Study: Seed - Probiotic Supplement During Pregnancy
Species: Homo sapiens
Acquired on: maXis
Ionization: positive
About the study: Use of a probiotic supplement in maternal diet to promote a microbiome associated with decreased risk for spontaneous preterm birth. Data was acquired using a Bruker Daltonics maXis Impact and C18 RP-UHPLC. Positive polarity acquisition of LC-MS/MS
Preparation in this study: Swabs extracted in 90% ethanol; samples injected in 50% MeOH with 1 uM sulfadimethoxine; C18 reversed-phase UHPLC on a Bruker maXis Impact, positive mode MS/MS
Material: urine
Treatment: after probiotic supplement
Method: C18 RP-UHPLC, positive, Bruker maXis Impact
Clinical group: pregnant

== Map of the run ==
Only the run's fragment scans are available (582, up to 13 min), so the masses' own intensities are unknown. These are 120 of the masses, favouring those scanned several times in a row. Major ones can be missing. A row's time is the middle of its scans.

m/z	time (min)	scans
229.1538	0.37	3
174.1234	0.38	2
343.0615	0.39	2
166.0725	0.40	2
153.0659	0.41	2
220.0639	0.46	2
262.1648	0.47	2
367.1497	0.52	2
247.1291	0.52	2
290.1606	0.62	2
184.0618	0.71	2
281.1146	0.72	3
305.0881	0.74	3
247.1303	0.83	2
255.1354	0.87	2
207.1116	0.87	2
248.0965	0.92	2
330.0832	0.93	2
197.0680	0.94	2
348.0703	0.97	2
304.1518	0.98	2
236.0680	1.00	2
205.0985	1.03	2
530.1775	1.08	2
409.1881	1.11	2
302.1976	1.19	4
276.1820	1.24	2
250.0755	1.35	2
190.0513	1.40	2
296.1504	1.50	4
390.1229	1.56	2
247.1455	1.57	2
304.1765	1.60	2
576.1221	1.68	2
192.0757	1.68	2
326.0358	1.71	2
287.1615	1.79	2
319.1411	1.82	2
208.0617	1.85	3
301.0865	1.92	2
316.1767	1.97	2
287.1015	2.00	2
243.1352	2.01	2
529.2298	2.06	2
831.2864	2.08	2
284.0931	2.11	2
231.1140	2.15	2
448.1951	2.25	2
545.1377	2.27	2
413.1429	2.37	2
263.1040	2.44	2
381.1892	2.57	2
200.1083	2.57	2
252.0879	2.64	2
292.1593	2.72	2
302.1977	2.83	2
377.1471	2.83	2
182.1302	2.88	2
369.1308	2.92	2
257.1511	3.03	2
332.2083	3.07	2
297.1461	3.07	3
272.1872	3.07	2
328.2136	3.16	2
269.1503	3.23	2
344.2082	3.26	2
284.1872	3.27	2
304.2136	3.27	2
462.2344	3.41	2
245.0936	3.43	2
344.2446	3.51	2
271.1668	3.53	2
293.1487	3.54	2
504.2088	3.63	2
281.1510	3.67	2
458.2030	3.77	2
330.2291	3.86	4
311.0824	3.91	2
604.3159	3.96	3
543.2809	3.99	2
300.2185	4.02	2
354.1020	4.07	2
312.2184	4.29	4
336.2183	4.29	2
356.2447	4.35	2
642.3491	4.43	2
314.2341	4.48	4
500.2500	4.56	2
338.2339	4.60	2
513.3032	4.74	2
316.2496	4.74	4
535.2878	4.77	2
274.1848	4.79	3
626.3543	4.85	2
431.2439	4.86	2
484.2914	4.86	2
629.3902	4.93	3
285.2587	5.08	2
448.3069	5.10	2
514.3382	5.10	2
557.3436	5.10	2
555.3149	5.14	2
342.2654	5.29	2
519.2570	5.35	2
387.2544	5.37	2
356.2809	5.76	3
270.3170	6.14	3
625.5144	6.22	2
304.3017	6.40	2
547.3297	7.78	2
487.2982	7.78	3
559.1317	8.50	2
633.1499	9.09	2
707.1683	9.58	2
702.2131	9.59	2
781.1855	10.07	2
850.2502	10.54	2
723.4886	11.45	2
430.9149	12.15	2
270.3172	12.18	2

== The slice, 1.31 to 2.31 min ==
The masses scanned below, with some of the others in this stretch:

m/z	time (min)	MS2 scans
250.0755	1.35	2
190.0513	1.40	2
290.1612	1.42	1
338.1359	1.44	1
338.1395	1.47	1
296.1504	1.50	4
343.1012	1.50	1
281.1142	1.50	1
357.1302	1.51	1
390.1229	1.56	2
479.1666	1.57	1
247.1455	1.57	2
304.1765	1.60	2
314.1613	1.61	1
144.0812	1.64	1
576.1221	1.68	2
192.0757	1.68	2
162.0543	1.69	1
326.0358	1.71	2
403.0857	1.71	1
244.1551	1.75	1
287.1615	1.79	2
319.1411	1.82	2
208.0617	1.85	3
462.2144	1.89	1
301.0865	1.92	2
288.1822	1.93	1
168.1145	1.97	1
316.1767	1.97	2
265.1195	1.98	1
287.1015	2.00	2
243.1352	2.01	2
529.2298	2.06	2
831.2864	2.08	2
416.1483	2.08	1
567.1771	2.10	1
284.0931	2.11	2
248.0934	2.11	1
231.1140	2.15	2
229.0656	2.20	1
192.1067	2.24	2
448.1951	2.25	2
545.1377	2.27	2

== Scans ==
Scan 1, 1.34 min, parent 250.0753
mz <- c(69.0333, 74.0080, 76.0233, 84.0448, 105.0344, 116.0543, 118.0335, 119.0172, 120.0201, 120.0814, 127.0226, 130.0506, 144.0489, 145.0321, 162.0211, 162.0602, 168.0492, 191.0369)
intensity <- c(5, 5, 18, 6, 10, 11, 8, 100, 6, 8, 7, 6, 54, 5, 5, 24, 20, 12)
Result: Likely formula C9H15NO5S ([M+H]+, ion C9H16NO5S+). Likely class: Carboxylic acids and derivatives.
Chance of each structure for C9H15NO5S [M+H]+: CC(=O)NC(CSCC(C)C(=O)O)C(=O)O (0.26) | 2-(2-acetamido-2-carboxyethyl)sulfanylbutanoic acid, CCC(SCC(NC(C)=O)C(=O)O)C(=O)O (0.03) | CC(=O)NC(CSCCCC(=O)O)C(=O)O (in silico) (0.03) | other (0.68)
Peaks: m/z 69.0333 C4H5O+ | m/z 76.0233 C2H6NS+ | m/z 84.0448 C4H6NO+ | m/z 105.0344 C7H5O+ | m/z 116.0543 C5H10NS+ | m/z 118.0335 C4H8NOS+ | m/z 119.0172 C4H7O2S+ | m/z 120.0814 C8H10N+ | m/z 127.0226 C6H7OS+ | m/z 130.0506 C5H8NO3+ | m/z 144.0489 C6H10NOS+ | m/z 145.0321 C6H9O2S+ | m/z 162.0602 C6H12NO2S+ loss of C3H4O3 | m/z 168.0492 C8H10NOS+

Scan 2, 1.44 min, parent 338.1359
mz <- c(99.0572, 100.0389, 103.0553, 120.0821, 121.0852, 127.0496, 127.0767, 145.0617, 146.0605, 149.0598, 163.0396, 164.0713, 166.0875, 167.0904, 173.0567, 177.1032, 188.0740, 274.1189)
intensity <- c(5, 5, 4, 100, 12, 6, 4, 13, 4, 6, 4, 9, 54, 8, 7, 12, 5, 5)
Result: Likely Asp-Gly-Phe, NC(CC(=O)O)C(=O)NCC(=O)NC(Cc1ccccc1)C(=O)O or a close isomer (C15H19N3O6, [M+H]+).
Peaks: m/z 99.0572 C4H7N2O+ | m/z 100.0389 C4H6NO2+ | m/z 103.0553 C8H7+ | m/z 120.0821 C8H10N+ | m/z 127.0767 C7H11O2+ | m/z 145.0617 C5H9N2O3+ | m/z 146.0605 C9H8NO+ | m/z 163.0396 C9H7O3+ | m/z 164.0713 C9H10NO2+ | m/z 166.0875 C9H12NO2+ | m/z 173.0567 C6H9N2O4+ | m/z 177.1032 C10H13N2O+

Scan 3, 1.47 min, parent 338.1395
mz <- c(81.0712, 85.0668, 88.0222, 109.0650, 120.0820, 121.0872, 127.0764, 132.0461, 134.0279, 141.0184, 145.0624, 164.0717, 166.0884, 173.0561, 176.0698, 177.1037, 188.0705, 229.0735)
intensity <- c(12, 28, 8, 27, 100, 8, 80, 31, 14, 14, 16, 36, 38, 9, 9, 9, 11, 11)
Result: Best ion formula, uncertain: C15H20N3O6+. This scan alone may not settle the call.
Chance of each structure for C15H19N3O6 [M+H]+: Asp-Gly-Phe, NC(CC(=O)O)C(=O)NCC(=O)NC(Cc1ccccc1)C(=O)O (0.46) | other (0.54)
Peaks: m/z 81.0712 C6H9+ | m/z 85.0668 C5H9O+ | m/z 109.0650 C7H9O+ | m/z 120.0820 C8H10N+ | m/z 127.0764 C7H11O2+ | m/z 132.0461 C8H6NO+ | m/z 145.0624 C5H9N2O3+ | m/z 164.0717 C9H10NO2+ | m/z 166.0884 C9H12NO2+ | m/z 173.0561 C6H9N2O4+ | m/z 177.1037 C10H13N2O+ | m/z 229.0735 C10H13O6+

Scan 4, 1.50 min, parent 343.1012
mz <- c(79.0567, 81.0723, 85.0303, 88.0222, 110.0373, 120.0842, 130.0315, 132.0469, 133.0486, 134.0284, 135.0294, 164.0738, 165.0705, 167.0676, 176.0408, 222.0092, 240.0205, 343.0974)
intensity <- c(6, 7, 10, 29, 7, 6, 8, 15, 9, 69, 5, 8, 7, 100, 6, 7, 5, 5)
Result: Best ion formula, uncertain: C13H20NaO9+. This ion alone may not settle the call. Much of the strong signal is not assigned to this ion.

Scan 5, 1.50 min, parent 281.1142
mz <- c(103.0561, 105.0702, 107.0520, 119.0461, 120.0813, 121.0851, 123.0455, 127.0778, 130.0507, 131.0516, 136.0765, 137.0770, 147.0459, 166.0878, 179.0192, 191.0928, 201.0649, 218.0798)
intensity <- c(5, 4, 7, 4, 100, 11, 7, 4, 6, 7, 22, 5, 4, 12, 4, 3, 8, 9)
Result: Tentatively beta-aspartyl-phenylalanine, NC(CC(=O)NC(Cc1ccccc1)C(=O)O)C(=O)O (C13H16N2O5, [M+H]+).
Chance of each structure for C13H16N2O5 [M+H]+: beta-aspartyl-phenylalanine, NC(CC(=O)NC(Cc1ccccc1)C(=O)O)C(=O)O (0.50) | Asp-Phe, NC(CC(=O)O)C(=O)NC(Cc1ccccc1)C(=O)O (0.06) | other (0.44)
Peaks: m/z 103.0561 C8H7+ | m/z 119.0461 C3H7N2O3+ | m/z 120.0813 C8H10N+ | m/z 123.0455 C7H7O2+ | m/z 130.0507 C5H8NO3+ | m/z 136.0765 C8H10NO+ | m/z 147.0459 C9H7O2+ | m/z 166.0878 C9H12NO2+

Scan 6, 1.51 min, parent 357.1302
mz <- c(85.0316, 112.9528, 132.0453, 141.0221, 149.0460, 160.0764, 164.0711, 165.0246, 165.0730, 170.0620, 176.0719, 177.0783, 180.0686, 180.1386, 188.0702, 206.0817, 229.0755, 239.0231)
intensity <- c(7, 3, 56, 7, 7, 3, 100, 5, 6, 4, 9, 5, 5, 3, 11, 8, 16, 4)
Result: Likely formula C15H17NO8 ([M+NH4]+, ion C15H21N2O8+).
Chance of each structure for C15H17NO8 [M+NH4]+: 6-Hydroxy-5-methoxyindole glucuronide, COc1cc2cc[nH]c2cc1OC1OC(C(=O)O)C(O)C(O)C1O (0.10) | 5-Hydroxy-6-methoxyindole glucuronide, COc1cc2[nH]ccc2cc1OC1OC(C(=O)O)C(O)C(O)C1O (0.04) | other (0.86)
Peaks: m/z 132.0453 C8H6NO+ | m/z 149.0460 C5H9O5+ | m/z 164.0711 C9H10NO2+ | m/z 170.0620 C11H8NO+ | m/z 176.0719 C10H10NO2+ | m/z 177.0783 C7H13O5+ | m/z 206.0817 C11H12NO3+

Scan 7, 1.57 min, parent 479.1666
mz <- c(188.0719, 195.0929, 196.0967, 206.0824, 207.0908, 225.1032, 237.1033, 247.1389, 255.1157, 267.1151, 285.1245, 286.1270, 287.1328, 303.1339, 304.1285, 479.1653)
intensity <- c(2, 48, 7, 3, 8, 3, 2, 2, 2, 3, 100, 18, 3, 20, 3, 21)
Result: Likely formula C22H26N2O10 ([M+H]+, ion C22H27N2O10+).
Chance of each structure for C22H26N2O10 [M+H]+: O=C(O)C1OC(OC(CC(O)C(O)CO)c2nccc3c2[nH]c2ccccc23)C(O)C(O)C1O (in silico) (0.14) | O=C(O)C1OC(OC(CC(O)c2nccc3c2[nH]c2ccccc23)C(O)CO)C(O)C(O)C1O (in silico) (0.06) | other (0.80)
Peaks: m/z 195.0929 C13H11N2+ | m/z 285.1245 C16H17N2O3+ | m/z 479.1653 C22H27N2O10+ precursor

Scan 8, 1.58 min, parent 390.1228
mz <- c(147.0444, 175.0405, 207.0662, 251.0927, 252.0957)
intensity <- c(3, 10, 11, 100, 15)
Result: Likely formula C16H24NO8S ([M]+, ion C16H24NO8S+). Likely class: Cinnamic acids and derivatives.
Chance of each structure for C16H24NO8S [M]+: COc1cc(C=CC(=O)OCC[N+](C)(C)C)cc(OC)c1OS(=O)(=O)O (in silico) (0.15) | other (0.85)
Peaks: m/z 175.0405 C10H7O3+ | m/z 207.0662 C11H11O4+ | m/z 251.0927 C13H15O5+

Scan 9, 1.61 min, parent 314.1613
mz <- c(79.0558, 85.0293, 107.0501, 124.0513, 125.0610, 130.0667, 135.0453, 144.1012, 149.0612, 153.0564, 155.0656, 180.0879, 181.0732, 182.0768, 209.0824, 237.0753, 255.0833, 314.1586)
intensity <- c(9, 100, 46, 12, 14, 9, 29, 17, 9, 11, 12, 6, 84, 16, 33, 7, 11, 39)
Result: Best ion formula, uncertain: C15H24NO6+.
Peaks: m/z 79.0558 C6H7+ | m/z 85.0293 C4H5O2+ | m/z 107.0501 C7H7O+ | m/z 125.0610 C7H9O2+ | m/z 135.0453 C8H7O2+ | m/z 149.0612 C9H9O2+ | m/z 153.0564 C8H9O3+ | m/z 180.0879 C6H14NO5+ | m/z 181.0732 C6H13O6+ | m/z 209.0824 C11H13O4+

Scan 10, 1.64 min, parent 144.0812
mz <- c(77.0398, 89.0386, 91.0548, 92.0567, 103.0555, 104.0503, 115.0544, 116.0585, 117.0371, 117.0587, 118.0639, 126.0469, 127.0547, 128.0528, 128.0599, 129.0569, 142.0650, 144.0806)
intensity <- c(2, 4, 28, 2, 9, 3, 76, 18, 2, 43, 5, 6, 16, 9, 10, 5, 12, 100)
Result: Ion formula C10H10N+; adduct and structure open.
Peaks: m/z 89.0386 C7H5+ loss of C3H5N | m/z 91.0548 C7H7+ loss of C3H3N | m/z 103.0555 C8H7+ loss of C2H3N | m/z 115.0544 C9H7+ loss of CH3N | m/z 127.0547 C10H7+ loss of NH3 | m/z 144.0806 C10H10N+ precursor

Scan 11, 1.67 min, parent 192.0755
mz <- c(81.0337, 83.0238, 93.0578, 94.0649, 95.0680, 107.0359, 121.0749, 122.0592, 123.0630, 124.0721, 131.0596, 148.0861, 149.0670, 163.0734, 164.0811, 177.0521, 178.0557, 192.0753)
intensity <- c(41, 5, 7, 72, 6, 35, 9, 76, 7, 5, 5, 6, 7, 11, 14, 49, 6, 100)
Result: Losses from the precursor: CO to 164.0811. Small ions: 83.0238 C3H3N2O+.

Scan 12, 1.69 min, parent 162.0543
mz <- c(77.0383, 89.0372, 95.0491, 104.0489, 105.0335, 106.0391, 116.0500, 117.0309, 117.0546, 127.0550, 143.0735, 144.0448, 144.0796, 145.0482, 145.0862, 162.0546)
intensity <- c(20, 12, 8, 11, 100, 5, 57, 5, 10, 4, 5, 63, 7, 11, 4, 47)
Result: Best ion formula, uncertain: C9H8NO2+. This scan alone may not settle the call.
Chance of each structure for C9H7NO2 [M+H]+: 2-phenyloxazol-5(4H)-one, O=C1CN=C(c2ccccc2)O1 (0.10) | other (0.90)
Peaks: m/z 77.0383 C6H5+ loss of C3H3NO2 | m/z 95.0491 C6H7O+ loss of C3HNO | m/z 105.0335 C7H5O+ loss of C2H3NO | m/z 116.0500 C8H6N+ loss of CH2O2 | m/z 144.0448 C9H6NO+ loss of H2O | m/z 162.0546 C9H8NO2+ precursor

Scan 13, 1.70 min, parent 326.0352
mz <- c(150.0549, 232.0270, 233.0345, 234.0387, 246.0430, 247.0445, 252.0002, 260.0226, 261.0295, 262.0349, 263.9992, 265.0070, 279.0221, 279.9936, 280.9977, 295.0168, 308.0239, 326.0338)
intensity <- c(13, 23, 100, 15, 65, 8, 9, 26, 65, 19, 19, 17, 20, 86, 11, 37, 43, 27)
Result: Losses from the precursor: H2O to 308.0239, C2H6O to 279.9936. Ranked ion formulas (unconfirmed): C13H12NO7S+, score 0.52. If right, neutral C13H11NO7S, [M+H]+. Under C13H12NO7S+: assigned product ions: 308.0239 C13H10NO6S+, 279.9936 C11H6NO6S+, 263.9992 C11H6NO5S+, 252.0002 C10H6NO5S+, 232.0270 C11H6NO5+, 150.0549 C8H8NO2+.

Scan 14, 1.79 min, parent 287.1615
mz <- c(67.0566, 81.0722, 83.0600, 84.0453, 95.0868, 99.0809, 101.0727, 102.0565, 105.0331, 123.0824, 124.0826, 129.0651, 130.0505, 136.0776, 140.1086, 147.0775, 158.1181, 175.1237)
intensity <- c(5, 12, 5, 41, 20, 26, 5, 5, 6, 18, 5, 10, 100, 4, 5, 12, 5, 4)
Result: Likely formula C13H22N2O5 ([M+H]+, ion C13H23N2O5+).
Peaks: m/z 83.0600 C4H7N2+ | m/z 84.0453 C4H6NO+ | m/z 95.0868 C7H11+ | m/z 99.0809 C6H11O+ | m/z 101.0727 C4H9N2O+ | m/z 102.0565 C4H8NO2+ | m/z 105.0331 C7H5O+ | m/z 123.0824 C8H11O+ | m/z 130.0505 C5H8NO3+ | m/z 136.0776 C8H10NO+ | m/z 140.1086 C8H14NO+ | m/z 147.0775 C5H11N2O3+ | m/z 158.1181 C8H16NO2+

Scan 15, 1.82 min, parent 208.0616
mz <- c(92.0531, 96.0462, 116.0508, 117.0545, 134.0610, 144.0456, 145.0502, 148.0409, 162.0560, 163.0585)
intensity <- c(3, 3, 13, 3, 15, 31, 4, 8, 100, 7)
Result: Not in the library, but it fragments like 2-oxo-1,2,3,4-tetrahydroquinoline-4-carboxylic acid (O=C1CC(C(=O)O)c2ccccc2N1) offset by +15.9949 = +O. Formula C10H9NO4, [M+H]+. Most simply an extra oxygen (hydroxylated or oxidized form), position undetermined. The formula is firmer than the structure.
Peaks: m/z 134.0610 C8H8NO+ loss of C2H2O3 | m/z 144.0456 C9H6NO+ loss of CH2O2 + H2O | m/z 148.0409 C8H6NO2+ loss of C2H4O2 | m/z 162.0560 C9H8NO2+ loss of CH2O2

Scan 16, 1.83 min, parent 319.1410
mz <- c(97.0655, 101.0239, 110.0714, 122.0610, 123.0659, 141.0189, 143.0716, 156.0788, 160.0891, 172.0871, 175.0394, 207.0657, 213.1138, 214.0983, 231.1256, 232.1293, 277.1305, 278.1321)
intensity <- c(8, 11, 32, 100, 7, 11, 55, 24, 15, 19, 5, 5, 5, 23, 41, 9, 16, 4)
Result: Likely formula C15H18N4O4 ([M+H]+, ion C15H19N4O4+). Likely class: Carboxylic acids and derivatives.
Chance of each structure for C15H18N4O4 [M+H]+: CC(=O)c1cccn1CCC(=O)NC(Cc1cnc[nH]1)C(=O)O (in silico) (0.17) | other (0.83)
Peaks: m/z 97.0655 C6H9O+ | m/z 101.0239 C4H5O3+ | m/z 110.0714 C5H8N3+ | m/z 122.0610 C7H8NO+ | m/z 141.0189 C6H5O4+ | m/z 143.0716 C7H11O3+ | m/z 156.0788 C6H10N3O2+ | m/z 160.0891 C9H10N3+ | m/z 172.0871 C10H10N3+ | m/z 175.0394 C10H7O3+ | m/z 214.0983 C12H12N3O+ | m/z 231.1256 C12H15N4O+ loss of C3H4O3 | m/z 277.1305 C13H17N4O3+ loss of C2H2O

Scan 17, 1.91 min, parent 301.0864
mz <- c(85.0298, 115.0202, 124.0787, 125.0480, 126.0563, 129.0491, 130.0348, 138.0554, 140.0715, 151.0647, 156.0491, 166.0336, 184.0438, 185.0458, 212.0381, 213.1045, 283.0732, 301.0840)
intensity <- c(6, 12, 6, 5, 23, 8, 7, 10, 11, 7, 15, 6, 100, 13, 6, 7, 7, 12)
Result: Likely formula C12H16N2O5S ([M+H]+, ion C12H17N2O5S+).
Peaks: m/z 85.0298 C4H5O2+ | m/z 126.0563 C6H8NO2+ | m/z 129.0491 C5H9N2S+ | m/z 138.0554 C7H8NO2+ | m/z 140.0715 C7H10NO2+ | m/z 156.0491 C7H10NOS+ | m/z 166.0336 C8H8NOS+ | m/z 184.0438 C8H10NO2S+ | m/z 212.0381 C9H10NO3S+ loss of C3H7NO2

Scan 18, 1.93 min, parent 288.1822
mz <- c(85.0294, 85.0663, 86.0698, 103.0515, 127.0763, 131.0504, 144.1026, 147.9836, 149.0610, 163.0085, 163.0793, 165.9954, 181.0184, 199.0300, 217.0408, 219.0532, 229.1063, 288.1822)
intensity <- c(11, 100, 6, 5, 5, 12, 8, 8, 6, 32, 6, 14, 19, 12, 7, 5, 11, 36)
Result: Ion formula C14H26NO5+; adduct and structure open. This scan alone may not settle the call.
Peaks: m/z 85.0294 C4H5O2+ | m/z 85.0663 C5H9O+ | m/z 127.0763 C7H11O2+ | m/z 131.0504 C9H7O+ | m/z 144.1026 C7H14NO2+ | m/z 149.0610 C9H9O2+ | m/z 288.1822 C14H26NO5+ precursor

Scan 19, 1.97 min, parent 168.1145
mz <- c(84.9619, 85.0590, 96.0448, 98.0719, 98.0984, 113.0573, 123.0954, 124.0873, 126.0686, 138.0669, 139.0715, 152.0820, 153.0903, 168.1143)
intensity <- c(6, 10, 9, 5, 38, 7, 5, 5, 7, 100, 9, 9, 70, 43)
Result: Likely formula C8H13N3O ([M+H]+, ion C8H14N3O+).
Peaks: m/z 96.0448 C5H6NO+ loss of C3H8N2 | m/z 98.0719 C4H8N3+ loss of C4H6O | m/z 98.0984 C6H12N+ loss of C2H2N2O | m/z 124.0873 C6H10N3+ loss of C2H4O | m/z 126.0686 C5H8N3O+ loss of C3H6 | m/z 138.0669 C6H8N3O+ loss of C2H6 | m/z 152.0820 C7H10N3O+ loss of CH4 | m/z 168.1143 C8H14N3O+ precursor

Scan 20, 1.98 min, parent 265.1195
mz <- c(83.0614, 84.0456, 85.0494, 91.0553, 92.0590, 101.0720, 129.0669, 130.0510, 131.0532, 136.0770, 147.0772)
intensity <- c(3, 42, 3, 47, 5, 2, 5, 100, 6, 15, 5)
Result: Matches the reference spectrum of Phenylacetylglutamine. Formula C13H16N2O4, ion [M+H]+, structure NC(=O)CCC(NC(=O)Cc1ccccc1)C(=O)O. A positional isomer or stereoisomer could give the same spectrum.
Peaks: m/z 83.0614 C4H7N2+ | m/z 84.0456 C4H6NO+ | m/z 91.0553 C7H7+ benzyl/tropylium | m/z 101.0720 C4H9N2O+ | m/z 129.0669 C5H9N2O2+ | m/z 130.0510 C5H8NO3+ from *C(CCC(N)=O)C(=O)O | m/z 136.0770 C8H10NO+ from *NC(=O)Cc1ccccc1 | m/z 147.0772 C5H11N2O3+ from *NC(CCC(N)=O)C(=O)O

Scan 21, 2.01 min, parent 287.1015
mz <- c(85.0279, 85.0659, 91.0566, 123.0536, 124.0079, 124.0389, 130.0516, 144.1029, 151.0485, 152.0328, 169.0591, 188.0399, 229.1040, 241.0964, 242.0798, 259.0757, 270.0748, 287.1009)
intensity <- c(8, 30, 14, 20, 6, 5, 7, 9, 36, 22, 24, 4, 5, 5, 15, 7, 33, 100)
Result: Elutes with scan 20, and together they fit one molecule, C13H16N2O4, as [M+H]+ there and [M+Na]+ here. Likely Phenylacetylglutamine, NC(=O)CCC(NC(=O)Cc1ccccc1)C(=O)O (C13H16N2O4, [M+Na]+).
Chance of each structure for C13H16N2O4 [M+Na]+: Phenylacetylglutamine, NC(=O)CCC(NC(=O)Cc1ccccc1)C(=O)O (0.83) | other (0.17)
Peaks: m/z 85.0659 C5H9O+ | m/z 123.0536 C4H8N2NaO+ | m/z 124.0389 C4H7NNaO2+ | m/z 130.0516 C5H8NO3+ from *C(CCC(N)=O)C(=O)O | m/z 144.1029 C7H14NO2+ | m/z 151.0485 C5H8N2NaO2+ | m/z 152.0328 C5H7NNaO3+ | m/z 169.0591 C5H10N2NaO3+ | m/z 241.0964 C12H14N2NaO2+ loss of CH2O2 | m/z 242.0798 C12H13NNaO3+ loss of CH3NO | m/z 270.0748 C13H13NNaO4+ loss of NH3 | m/z 287.1009 C13H16N2NaO4+ precursor

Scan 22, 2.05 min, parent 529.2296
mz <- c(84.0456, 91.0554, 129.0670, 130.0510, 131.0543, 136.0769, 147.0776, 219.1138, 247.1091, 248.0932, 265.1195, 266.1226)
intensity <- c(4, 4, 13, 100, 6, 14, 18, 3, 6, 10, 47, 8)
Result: Comes out with scan 20, and the two masses fit one molecule, C13H16N2O4, as [M+H]+ there and [2M+H]+ here. So this ion is probably C26H33N4O8+.
Peaks: m/z 129.0670 C5H9N2O2+ | m/z 130.0510 C5H8NO3+ | m/z 136.0769 C8H10NO+ | m/z 147.0776 C5H11N2O3+ | m/z 247.1091 C13H15N2O3+ | m/z 248.0932 C13H14NO4+ | m/z 265.1195 C13H17N2O4+

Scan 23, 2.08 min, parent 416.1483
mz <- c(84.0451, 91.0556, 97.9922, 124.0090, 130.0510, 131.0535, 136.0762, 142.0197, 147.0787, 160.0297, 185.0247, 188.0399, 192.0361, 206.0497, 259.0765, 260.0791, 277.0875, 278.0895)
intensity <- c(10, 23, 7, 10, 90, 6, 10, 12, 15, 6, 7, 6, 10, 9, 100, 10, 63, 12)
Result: Small ions: 130.0510 C5H8NO3+, 91.0556 C7H7+, 84.0451 C4H6NO+. Possible markers: 91.0556 (benzyl or tropylium). Ranked ion formulas (unconfirmed): C18H27NO8P+, score 0.46.

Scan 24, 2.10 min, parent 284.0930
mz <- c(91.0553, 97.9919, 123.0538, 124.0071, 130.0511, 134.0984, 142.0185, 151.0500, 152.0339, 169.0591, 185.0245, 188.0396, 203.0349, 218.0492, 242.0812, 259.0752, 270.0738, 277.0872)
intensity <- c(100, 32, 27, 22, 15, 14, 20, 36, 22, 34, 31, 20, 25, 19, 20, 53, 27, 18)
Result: Small ions: 134.0984 C9H12N+, 130.0511 C5H8NO3+, 91.0553 C7H7+. Possible markers: 91.0553 (benzyl or tropylium).

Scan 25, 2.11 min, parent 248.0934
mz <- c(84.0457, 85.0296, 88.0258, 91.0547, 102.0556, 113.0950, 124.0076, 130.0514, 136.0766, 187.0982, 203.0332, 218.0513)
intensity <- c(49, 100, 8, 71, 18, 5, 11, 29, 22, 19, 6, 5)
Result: Likely formula C13H13NO4 ([M+H]+, ion C13H14NO4+).
Peaks: m/z 84.0457 C4H6NO+ | m/z 85.0296 C4H5O2+ | m/z 91.0547 C7H7+ | m/z 102.0556 C4H8NO2+ | m/z 130.0514 C5H8NO3+ | m/z 136.0766 C8H10NO+

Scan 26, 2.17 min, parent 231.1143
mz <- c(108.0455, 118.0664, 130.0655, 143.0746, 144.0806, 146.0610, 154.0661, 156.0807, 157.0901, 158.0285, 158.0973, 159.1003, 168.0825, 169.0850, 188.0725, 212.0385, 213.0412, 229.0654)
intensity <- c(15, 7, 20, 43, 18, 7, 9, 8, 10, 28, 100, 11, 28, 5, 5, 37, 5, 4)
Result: Likely Tetrahydroharman-3-carboxylic acid, CC1NC(C(=O)O)Cc2c1[nH]c1ccccc21 (C13H14N2O2, [M+H]+).
Chance of each structure for C13H14N2O2 [M+H]+: Tetrahydroharman-3-carboxylic acid, CC1NC(C(=O)O)Cc2c1[nH]c1ccccc21 (0.71) | CC1c2c([nH]c3ccccc23)CNC1C(=O)O (0.04) | other (0.25)
Peaks: m/z 108.0455 C6H6NO+ | m/z 118.0664 C8H8N+ | m/z 130.0655 C9H8N+ indolylmethyl (quinolinium) | m/z 146.0610 C9H8NO+ loss of C4H7NO | m/z 154.0661 C11H8N+ loss of C2H7NO2 | m/z 156.0807 C11H10N+ loss of C2H5NO2 | m/z 158.0973 C11H12N+ loss of C2H3NO2 | m/z 168.0825 C12H10N+ loss of CH5NO2 | m/z 188.0725 C11H10NO2+ loss of C2H5N

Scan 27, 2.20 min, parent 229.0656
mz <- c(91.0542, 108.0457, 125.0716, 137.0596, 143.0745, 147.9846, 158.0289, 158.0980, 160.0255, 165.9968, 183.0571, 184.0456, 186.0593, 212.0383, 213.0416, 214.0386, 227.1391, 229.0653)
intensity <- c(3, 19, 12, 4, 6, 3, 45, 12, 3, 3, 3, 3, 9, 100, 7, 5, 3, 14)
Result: Likely formula C9H12N2O3S ([M+H]+, ion C9H13N2O3S+).
Peaks: m/z 108.0457 C6H6NO+ | m/z 125.0716 C6H9N2O+ | m/z 158.0289 C6H8NO2S+ loss of C3H5NO | m/z 186.0593 C8H12NO2S+ loss of HNCO | m/z 212.0383 C9H10NO3S+ loss of NH3 | m/z 229.0653 C9H13N2O3S+ precursor

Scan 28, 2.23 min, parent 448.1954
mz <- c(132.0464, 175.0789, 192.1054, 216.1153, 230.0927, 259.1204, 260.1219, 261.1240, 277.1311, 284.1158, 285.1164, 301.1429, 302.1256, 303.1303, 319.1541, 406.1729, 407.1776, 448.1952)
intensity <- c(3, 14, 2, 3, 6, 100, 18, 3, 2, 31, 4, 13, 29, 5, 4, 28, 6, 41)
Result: Tentatively NC1=NC2NCC(CNc3ccc(C(=O)NC(CCC(=O)O)C(=O)O)cc3)NC2C(=O)N1 (C19H25N7O6, [M+H]+).
Chance of each structure for C19H25N7O6 [M+H]+: NC1=NC2NCC(CNc3ccc(C(=O)NC(CCC(=O)O)C(=O)O)cc3)NC2C(=O)N1 (0.57) | other (0.43)
Peaks: m/z 319.1541 C14H19N6O3+ | m/z 406.1729 C18H24N5O6+ loss of CH2N2 | m/z 448.1952 C19H26N7O6+ precursor

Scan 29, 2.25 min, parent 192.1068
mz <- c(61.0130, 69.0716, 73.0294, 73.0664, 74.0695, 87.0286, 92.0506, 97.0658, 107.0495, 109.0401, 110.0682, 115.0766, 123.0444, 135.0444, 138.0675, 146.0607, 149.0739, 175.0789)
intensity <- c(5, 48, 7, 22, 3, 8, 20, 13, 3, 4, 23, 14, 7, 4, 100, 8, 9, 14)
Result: Ion formula C8H18NO2S+; adduct and structure open. This scan alone may not settle the call.
Chance of each structure for C8H17NO2S [M+H]+: 6-(2-aminoethylsulfanyl)hexanoic acid, NCCSCCCCCC(=O)O (0.12) | other (0.88)
Peaks: m/z 69.0716 C5H9+ | m/z 73.0294 C3H5O2+ | m/z 73.0664 C4H9O+ | m/z 92.0506 C6H6N+ | m/z 97.0658 C6H9O+ | m/z 115.0766 C6H11O2+ loss of C2H7NS | m/z 175.0789 C8H15O2S+ loss of NH3

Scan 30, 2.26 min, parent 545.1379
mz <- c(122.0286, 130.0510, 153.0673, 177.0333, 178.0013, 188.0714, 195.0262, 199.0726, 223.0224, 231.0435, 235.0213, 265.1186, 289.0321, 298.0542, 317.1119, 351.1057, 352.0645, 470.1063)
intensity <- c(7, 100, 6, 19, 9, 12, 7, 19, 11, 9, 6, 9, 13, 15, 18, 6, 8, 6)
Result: Likely formula C21H28N4O9S2 ([M+H]+, ion C21H29N4O9S2+).
Chance of each structure for C21H28N4O9S2 [M+H]+: NC(CSSCC(NC(=O)CCC(NC(=O)Cc1ccccc1)C(=O)O)C(=O)NCC(=O)O)C(=O)O (in silico) (0.20) | other (0.80)
Peaks: m/z 122.0286 C3H8NO2S+ | m/z 130.0510 C5H8NO3+ | m/z 153.0673 C7H9N2O2+ | m/z 177.0333 C5H9N2O3S+ | m/z 178.0013 C5H8NO2S2+ | m/z 188.0714 C11H10NO2+ | m/z 199.0726 C8H11N2O4+ | m/z 470.1063 C19H24N3O7S2+ loss of C2H5NO2

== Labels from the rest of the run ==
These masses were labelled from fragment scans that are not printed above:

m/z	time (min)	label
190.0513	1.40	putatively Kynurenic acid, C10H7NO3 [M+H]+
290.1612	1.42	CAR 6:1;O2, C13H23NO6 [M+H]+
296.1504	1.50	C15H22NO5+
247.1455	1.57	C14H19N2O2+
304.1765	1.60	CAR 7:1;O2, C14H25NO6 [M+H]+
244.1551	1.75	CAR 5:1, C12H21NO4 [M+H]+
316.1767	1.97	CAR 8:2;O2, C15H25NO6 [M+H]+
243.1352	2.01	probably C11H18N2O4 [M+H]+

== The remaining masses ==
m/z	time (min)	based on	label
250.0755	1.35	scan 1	probably C9H15NO5S [M+H]+
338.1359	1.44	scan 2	likely Asp-Gly-Phe or an isomer, C15H19N3O6 [M+H]+
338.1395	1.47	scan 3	tentatively C15H20N3O6+
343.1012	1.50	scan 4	tentatively C13H20NaO9+ (the spectrum may be mixed)
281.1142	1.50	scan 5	tentatively beta-aspartyl-phenylalanine, C13H16N2O5 [M+H]+
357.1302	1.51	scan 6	probably C15H17NO8 [M+NH4]+
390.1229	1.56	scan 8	probably C16H24NO8S [M]+
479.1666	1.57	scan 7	probably C22H26N2O10 [M+H]+
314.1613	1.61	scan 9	tentatively C15H24NO6+
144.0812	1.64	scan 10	C10H10N+
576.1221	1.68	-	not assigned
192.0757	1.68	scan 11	not assigned
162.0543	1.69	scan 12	tentatively C9H8NO2+
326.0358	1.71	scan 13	not assigned
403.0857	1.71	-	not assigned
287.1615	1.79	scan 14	probably C13H22N2O5 [M+H]+
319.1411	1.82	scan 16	probably C15H18N4O4 [M+H]+
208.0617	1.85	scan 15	probably C10H9NO4 [M+H]+
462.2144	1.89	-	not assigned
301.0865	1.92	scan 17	probably C12H16N2O5S [M+H]+
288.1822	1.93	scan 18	probably C14H26NO5+
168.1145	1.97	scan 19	probably C8H13N3O [M+H]+
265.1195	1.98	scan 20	putatively Phenylacetylglutamine, C13H16N2O4 [M+H]+
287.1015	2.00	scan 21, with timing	probably [M+Na]+ of the molecule that gives 265.1195 (putatively Phenylacetylglutamine)
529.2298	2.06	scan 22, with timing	probably [2M+H]+ of the molecule that gives 265.1195 (putatively Phenylacetylglutamine)
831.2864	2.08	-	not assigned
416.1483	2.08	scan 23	not assigned
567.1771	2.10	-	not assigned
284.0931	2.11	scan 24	not assigned
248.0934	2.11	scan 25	probably C13H13NO4 [M+H]+
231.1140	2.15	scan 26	likely Tetrahydroharman-3-carboxylic acid, C13H14N2O2 [M+H]+
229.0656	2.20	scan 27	probably C9H12N2O3S [M+H]+
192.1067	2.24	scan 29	probably C8H18NO2S+
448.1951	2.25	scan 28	tentatively NC1=NC2NCC(CNc3ccc(C(=O)NC(CCC(=O)O)C(=O)O)cc3)NC2C(=O)N1, C19H25N7O6 [M+H]+
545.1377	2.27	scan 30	probably C21H28N4O9S2 [M+H]+

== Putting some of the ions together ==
- At 1.98 min, 3 masses probably come from one molecule, putatively Phenylacetylglutamine (C13H16N2O4): 265.1195 [M+H]+, 287.1015 [M+Na]+ and 529.2298 [2M+H]+.